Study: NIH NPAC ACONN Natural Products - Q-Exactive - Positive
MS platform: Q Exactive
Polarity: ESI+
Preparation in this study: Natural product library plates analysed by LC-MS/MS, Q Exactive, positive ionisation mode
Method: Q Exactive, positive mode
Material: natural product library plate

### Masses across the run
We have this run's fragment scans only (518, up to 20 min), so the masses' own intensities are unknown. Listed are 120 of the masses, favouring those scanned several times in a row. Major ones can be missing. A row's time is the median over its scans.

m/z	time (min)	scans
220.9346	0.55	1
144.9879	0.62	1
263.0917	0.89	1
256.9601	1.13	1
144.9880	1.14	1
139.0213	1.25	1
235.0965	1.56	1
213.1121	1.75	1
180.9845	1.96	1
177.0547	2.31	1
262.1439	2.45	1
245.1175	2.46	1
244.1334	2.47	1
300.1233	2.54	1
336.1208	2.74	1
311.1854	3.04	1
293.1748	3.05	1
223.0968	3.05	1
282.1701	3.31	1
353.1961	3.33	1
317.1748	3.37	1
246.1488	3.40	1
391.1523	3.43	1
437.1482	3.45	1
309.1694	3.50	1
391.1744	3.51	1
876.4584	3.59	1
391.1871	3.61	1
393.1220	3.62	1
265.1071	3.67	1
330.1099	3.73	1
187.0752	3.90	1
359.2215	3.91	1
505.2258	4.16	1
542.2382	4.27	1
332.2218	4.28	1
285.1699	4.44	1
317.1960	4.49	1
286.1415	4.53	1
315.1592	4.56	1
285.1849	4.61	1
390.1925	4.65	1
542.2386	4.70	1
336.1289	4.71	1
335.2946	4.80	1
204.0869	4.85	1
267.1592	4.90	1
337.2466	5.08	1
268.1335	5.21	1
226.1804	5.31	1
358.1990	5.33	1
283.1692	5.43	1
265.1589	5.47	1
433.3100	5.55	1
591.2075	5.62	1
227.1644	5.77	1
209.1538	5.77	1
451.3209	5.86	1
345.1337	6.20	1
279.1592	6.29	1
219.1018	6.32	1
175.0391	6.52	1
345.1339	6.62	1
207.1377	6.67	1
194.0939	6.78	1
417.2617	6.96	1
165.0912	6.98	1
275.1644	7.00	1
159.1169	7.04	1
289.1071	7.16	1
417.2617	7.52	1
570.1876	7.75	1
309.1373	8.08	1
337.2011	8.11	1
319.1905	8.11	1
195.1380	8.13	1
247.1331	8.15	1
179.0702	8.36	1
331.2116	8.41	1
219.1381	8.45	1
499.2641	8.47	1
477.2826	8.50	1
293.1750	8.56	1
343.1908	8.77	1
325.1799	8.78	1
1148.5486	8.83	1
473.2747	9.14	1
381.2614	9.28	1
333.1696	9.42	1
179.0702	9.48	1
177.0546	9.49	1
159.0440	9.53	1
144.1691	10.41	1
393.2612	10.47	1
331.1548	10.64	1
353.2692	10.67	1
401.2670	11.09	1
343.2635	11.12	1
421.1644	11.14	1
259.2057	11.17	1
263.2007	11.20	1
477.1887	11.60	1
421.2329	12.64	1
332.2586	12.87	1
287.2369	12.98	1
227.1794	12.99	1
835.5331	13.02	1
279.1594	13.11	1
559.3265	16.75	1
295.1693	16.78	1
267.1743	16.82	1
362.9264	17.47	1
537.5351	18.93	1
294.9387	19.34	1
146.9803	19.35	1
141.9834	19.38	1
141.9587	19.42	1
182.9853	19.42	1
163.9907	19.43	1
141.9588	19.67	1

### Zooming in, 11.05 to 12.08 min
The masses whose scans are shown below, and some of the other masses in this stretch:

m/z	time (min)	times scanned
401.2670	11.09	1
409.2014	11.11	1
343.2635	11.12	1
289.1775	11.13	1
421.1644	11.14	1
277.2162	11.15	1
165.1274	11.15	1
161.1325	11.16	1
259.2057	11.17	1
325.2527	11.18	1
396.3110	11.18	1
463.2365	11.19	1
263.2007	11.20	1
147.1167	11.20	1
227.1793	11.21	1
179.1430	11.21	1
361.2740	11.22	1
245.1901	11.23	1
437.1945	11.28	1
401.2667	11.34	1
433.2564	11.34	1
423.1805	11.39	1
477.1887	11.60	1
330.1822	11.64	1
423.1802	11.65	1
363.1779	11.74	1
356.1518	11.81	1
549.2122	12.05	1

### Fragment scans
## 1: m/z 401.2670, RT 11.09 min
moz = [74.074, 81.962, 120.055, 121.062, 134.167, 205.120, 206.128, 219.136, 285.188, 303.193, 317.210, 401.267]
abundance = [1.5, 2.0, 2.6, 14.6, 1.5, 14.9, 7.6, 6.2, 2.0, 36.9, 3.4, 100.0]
Fragment formulas: 303.193 C17H28NaO3+, 205.120 C11H18NaO2+, 121.062 C6H10NaO+. Ion C23H38NaO4+, likely [M+Na]+ of C23H38O4; structure open. Estimated probability 0.70.
Ranked candidates for C23H38O4 [M+Na]+:
0.16 CC=C(C)C(O)C(C)C=C(C)C(O)C(C)C=C(C)C(O)C(C)C=C(C)C=O
0.84 not listed

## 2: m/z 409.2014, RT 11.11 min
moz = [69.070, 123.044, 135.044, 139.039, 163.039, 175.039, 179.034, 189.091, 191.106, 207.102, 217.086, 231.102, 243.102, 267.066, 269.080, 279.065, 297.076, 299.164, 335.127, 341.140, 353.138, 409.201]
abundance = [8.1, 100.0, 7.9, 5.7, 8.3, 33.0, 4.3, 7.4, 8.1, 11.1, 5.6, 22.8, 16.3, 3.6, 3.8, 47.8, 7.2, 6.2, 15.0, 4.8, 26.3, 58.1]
Level 2: 3-(2,4-dihydroxyphenyl)-7-hydroxy-6,8-bis(3-methylbut-2-enyl)-2,3-dihydrochromen-4-one | C25H28O5 | [M+H]+ | CC(C)=CCc1cc2c(c(CC=C(C)C)c1O)OCC(c1ccc(O)cc1O)C2=O

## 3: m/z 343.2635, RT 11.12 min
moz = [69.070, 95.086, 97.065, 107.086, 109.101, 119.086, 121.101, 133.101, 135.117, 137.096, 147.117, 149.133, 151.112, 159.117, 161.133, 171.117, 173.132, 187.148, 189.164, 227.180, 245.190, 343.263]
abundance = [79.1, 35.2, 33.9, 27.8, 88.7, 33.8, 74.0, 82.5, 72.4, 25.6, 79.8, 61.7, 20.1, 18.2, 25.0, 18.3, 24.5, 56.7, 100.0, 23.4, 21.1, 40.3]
The ion is C23H35O2+. Estimated probability 0.97.

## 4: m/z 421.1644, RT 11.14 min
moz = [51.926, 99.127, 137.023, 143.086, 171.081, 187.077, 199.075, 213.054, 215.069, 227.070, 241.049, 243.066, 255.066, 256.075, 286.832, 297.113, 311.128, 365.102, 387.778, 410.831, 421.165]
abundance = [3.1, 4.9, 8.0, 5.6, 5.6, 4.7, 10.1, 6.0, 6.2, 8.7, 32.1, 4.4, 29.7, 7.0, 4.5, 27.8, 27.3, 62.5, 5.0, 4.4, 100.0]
Ion C25H25O6+, likely [M+H]+ of C25H24O6; structure open. Estimated probability 0.71.
Ranked candidates for C25H24O6 [M+H]+:
0.13 Eryvarin G, CC(C)=CCc1c2c(cc3c(=O)c(Oc4ccc(O)cc4O)coc13)C=CC(C)(C)O2
0.87 not listed

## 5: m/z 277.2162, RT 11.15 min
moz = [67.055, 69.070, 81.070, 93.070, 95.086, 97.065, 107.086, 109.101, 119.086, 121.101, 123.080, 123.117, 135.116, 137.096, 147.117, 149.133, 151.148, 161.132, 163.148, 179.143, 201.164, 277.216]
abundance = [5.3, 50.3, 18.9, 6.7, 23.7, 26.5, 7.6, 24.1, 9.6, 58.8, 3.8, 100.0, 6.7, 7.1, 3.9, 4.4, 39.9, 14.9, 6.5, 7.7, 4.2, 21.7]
The ion is C18H29O2+. Estimated probability 0.99.

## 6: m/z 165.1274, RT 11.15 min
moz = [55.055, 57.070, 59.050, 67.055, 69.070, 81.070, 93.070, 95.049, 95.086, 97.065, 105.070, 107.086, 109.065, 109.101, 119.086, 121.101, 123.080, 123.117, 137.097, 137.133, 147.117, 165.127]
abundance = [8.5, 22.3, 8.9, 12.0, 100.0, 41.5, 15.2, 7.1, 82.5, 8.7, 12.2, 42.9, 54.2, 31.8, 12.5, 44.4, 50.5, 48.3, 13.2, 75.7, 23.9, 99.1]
The ion is C11H17O+. Estimated probability 1.00.

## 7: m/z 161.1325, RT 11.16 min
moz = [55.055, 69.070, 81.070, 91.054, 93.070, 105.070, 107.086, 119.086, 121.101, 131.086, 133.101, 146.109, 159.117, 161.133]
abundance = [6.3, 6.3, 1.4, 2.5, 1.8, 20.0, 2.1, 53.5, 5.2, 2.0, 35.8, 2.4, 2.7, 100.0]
The ion is C12H17+. Estimated probability 1.00.

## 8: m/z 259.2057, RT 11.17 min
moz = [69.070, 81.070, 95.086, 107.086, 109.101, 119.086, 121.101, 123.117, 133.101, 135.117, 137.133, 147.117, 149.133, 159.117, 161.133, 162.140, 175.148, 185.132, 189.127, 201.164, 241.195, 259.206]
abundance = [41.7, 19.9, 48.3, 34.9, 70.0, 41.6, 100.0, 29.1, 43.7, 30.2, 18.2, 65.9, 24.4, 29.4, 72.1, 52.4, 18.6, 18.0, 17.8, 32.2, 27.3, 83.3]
The ion is C18H27O+. This ion alone may not settle the call. Estimated probability 0.97.

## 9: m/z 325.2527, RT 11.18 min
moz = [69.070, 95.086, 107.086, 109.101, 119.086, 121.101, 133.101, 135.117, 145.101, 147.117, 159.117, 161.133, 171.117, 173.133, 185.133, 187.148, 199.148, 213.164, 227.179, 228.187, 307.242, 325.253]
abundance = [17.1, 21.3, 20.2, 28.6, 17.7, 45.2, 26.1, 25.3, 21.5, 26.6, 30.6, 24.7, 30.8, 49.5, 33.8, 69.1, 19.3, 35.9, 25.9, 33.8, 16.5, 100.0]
Assigned product ions: 187.148 C14H19+, 173.133 C13H17+, 121.101 C9H13+. The ion is C23H33O+. Estimated probability 0.99.

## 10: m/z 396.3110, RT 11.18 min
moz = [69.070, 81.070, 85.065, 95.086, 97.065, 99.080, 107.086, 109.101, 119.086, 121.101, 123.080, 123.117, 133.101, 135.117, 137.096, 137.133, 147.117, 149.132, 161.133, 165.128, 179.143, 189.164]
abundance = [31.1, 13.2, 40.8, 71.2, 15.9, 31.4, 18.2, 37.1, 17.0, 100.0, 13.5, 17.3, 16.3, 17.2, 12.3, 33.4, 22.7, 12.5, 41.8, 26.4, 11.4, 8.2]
Ion C23H42NO4+, likely [M+NH4]+ of C23H38O4; structure open. Estimated probability 0.83.

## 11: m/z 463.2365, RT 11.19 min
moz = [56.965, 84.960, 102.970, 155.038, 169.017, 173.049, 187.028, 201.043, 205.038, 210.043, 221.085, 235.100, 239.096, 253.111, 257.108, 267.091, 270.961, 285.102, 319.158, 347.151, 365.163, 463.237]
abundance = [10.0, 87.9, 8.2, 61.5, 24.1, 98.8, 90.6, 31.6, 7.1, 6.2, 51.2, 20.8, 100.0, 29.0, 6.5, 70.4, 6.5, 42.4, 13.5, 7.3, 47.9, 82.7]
Unknown.

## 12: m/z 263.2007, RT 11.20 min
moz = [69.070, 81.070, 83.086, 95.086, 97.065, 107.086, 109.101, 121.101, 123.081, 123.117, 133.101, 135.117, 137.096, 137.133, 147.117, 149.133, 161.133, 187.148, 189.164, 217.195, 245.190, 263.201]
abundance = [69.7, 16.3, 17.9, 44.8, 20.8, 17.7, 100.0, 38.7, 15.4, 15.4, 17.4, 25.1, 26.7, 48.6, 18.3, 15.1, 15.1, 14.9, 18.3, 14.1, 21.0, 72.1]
The ion is C17H27O2+. This ion alone may not settle the call. Estimated probability 0.94.

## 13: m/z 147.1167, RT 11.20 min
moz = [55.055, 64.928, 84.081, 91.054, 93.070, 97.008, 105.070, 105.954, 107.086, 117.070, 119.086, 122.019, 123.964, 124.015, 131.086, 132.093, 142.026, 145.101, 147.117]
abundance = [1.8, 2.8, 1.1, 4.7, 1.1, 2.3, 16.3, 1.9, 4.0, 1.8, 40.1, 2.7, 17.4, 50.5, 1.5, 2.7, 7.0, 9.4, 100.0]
Tentative composition C11H15+. Possibly formed in the source.

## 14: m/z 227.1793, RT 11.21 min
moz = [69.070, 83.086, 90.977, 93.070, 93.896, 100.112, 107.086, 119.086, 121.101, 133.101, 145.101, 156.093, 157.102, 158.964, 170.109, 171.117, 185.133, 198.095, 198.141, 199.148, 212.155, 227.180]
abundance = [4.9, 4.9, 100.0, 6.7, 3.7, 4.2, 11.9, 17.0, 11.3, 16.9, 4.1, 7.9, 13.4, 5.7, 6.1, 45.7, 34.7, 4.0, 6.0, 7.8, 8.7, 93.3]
The ion is C17H23+. This ion alone may not settle the call. Estimated probability 0.95.

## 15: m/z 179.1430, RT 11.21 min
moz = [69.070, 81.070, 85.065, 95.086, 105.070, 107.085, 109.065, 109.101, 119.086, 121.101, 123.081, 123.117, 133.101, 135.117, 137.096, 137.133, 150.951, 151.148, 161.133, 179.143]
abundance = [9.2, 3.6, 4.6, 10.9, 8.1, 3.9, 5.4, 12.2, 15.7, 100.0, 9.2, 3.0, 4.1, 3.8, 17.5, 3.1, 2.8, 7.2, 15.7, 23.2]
The ion is C12H19O+. Estimated probability 1.00.

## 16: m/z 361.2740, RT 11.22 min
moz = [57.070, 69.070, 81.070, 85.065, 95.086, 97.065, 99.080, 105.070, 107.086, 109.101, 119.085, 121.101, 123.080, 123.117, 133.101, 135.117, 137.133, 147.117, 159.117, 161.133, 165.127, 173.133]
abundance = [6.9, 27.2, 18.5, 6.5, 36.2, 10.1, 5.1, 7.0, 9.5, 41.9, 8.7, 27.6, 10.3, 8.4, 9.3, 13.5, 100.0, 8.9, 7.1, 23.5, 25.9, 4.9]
Appears at about the same time as scan 10, and together they fit one molecule, C23H38O4, as [M+NH4]+ there and [M+H-H2O]+ here. The ion is then C23H37O3+.

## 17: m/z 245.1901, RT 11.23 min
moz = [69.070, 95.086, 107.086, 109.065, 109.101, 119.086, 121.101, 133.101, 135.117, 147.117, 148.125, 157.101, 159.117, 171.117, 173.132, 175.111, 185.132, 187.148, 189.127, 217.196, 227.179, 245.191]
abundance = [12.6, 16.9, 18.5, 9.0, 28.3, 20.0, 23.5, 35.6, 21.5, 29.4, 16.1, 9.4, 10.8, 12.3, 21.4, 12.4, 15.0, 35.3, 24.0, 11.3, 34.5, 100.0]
Assigned product ions: 227.179 C17H23+, 187.148 C14H19+, 147.117 C11H15+, 133.101 C10H13+. The ion is C17H25O+. Estimated probability 0.99.

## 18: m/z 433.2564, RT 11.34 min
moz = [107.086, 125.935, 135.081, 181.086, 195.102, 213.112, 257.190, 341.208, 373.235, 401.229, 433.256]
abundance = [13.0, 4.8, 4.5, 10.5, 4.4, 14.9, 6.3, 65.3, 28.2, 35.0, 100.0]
Assigned ions: 401.229 C22H34NaO5+, 373.235 C21H34NaO4+, 341.208 C20H30NaO3+, 213.112 C11H17O4+, 181.086 C10H13O3+, 107.086 C8H11+. Ion C23H38NaO6+, likely [M+Na]+ of C23H38O6; structure open. Estimated probability 0.73.
Ranked candidates for C23H38O6 [M+Na]+:
0.43 COC1CCC2(C)OCC(C)C3CC(C)C(OC(C)=O)C4C(CC1(C)O)OC2C34
0.11 COC1CC2(CCC3(CCCC4C(C)(C)C(OC(C)=O)CCC43C)O2)C(OC)O1
0.46 not listed

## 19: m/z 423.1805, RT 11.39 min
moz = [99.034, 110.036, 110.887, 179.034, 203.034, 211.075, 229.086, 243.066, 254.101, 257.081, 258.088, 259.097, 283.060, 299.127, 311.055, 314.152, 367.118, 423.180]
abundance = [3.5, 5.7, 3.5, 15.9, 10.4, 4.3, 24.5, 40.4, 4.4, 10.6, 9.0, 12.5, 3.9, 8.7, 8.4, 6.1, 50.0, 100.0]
The ion is C25H27O6+. Estimated probability 0.97. Class: Benzopyrans.

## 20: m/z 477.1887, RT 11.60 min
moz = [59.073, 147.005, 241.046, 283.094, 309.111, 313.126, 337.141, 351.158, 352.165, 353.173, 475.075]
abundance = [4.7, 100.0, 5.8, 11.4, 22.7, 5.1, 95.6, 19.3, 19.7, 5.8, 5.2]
Ranked ion formulas (unconfirmed): C26H30NaO7+, score 0.85. The first would be C26H30O7 as [M+Na]+. Under C26H30NaO7+: peaks explained: 351.158 C20H24NaO4+, 337.141 C19H22NaO4+, 309.111 C17H18NaO4+, 147.005 C6H4NaO3+.

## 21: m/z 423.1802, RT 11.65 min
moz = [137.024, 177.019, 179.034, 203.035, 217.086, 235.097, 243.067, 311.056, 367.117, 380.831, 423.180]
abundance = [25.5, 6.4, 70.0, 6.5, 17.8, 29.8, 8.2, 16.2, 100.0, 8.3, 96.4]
Assigned ions: 367.117 C21H19O6+, 235.097 C13H15O4+, 179.034 C9H7O4+. The ion is C25H27O6+. Estimated probability 0.96.

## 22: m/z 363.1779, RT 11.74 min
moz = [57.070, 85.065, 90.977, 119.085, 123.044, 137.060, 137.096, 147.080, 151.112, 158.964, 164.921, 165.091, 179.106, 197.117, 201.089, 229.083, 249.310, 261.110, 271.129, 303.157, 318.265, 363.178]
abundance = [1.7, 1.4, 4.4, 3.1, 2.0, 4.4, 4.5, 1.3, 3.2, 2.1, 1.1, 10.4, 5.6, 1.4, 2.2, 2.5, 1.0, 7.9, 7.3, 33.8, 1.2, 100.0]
Peaks explained: 303.157 C16H24NaO4+, 261.110 C13H18NaO4+, 165.091 C10H13O2+. Ion C18H28NaO6+, likely [M+Na]+ of C18H28O6; structure open. Estimated probability 0.99. Class: Prenol lipids.
Ranked candidates for C18H28O6 [M+Na]+:
0.17 COC1C=C(COC(C)=O)C(=O)C(OC(=O)CC(C)C)C1C(C)C (in silico)
0.05 CCC(C)CC(=O)OC1C(=O)C(CO)=CC(OC(C)=O)C1C(C)C
0.78 not listed

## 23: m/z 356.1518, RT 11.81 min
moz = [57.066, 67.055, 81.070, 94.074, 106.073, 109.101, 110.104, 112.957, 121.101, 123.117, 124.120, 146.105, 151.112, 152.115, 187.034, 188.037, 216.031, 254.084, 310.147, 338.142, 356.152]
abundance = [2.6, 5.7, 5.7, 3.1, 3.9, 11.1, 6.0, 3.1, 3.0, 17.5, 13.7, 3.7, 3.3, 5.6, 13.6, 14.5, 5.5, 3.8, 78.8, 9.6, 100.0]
Fragment formulas: 310.147 C17H17FN5+, 123.117 C9H15+, 109.101 C8H13+. Tentative composition C18H19FN5O2+. Estimated probability 0.65.

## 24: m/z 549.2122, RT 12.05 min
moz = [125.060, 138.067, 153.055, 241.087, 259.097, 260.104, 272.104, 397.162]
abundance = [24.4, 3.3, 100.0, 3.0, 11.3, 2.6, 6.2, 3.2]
Fragments with one fitting formula: 153.055 C8H9O3+, 125.060 C7H9O2+.

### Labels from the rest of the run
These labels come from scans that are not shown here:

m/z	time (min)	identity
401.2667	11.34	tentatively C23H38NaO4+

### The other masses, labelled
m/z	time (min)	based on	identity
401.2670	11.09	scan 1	probably C23H38O4 [M+Na]+
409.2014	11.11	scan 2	putatively 3-(2,4-dihydroxyphenyl)-7-hydroxy-6,8-bis(3-methylbut-2-enyl)-2,3-dihydrochromen-4-one, C25H28O5 [M+H]+
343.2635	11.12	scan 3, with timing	probably [M+H-2H2O]+ of the molecule that gives 396.3110 (C23H38O4)
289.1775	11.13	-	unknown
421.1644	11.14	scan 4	probably C25H24O6 [M+H]+
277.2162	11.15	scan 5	C18H29O2+
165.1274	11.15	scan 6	C11H17O+
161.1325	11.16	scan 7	C12H17+
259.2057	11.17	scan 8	probably C18H27O+
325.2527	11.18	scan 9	C23H33O+
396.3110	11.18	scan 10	probably C23H38O4 [M+NH4]+
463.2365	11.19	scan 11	unknown
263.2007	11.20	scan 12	probably C17H27O2+
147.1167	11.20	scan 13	tentatively C11H15+
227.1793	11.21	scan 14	probably C17H23+
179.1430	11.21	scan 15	C12H19O+
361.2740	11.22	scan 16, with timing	probably [M+H-H2O]+ of the molecule that gives 396.3110 (C23H38O4)
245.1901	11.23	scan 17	C17H25O+
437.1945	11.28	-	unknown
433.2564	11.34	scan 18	probably C23H38O6 [M+Na]+
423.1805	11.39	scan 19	C25H27O6+
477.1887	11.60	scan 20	unknown
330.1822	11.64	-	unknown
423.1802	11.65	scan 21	C25H27O6+
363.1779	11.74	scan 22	probably C18H28O6 [M+Na]+
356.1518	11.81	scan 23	tentatively C18H19FN5O2+
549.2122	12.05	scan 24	unknown

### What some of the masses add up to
- At 11.18 min, 3 masses probably come from one molecule, C23H38O4: 396.3110 [M+NH4]+, 361.2740 [M+H-H2O]+ and 343.2635 [M+H-2H2O]+.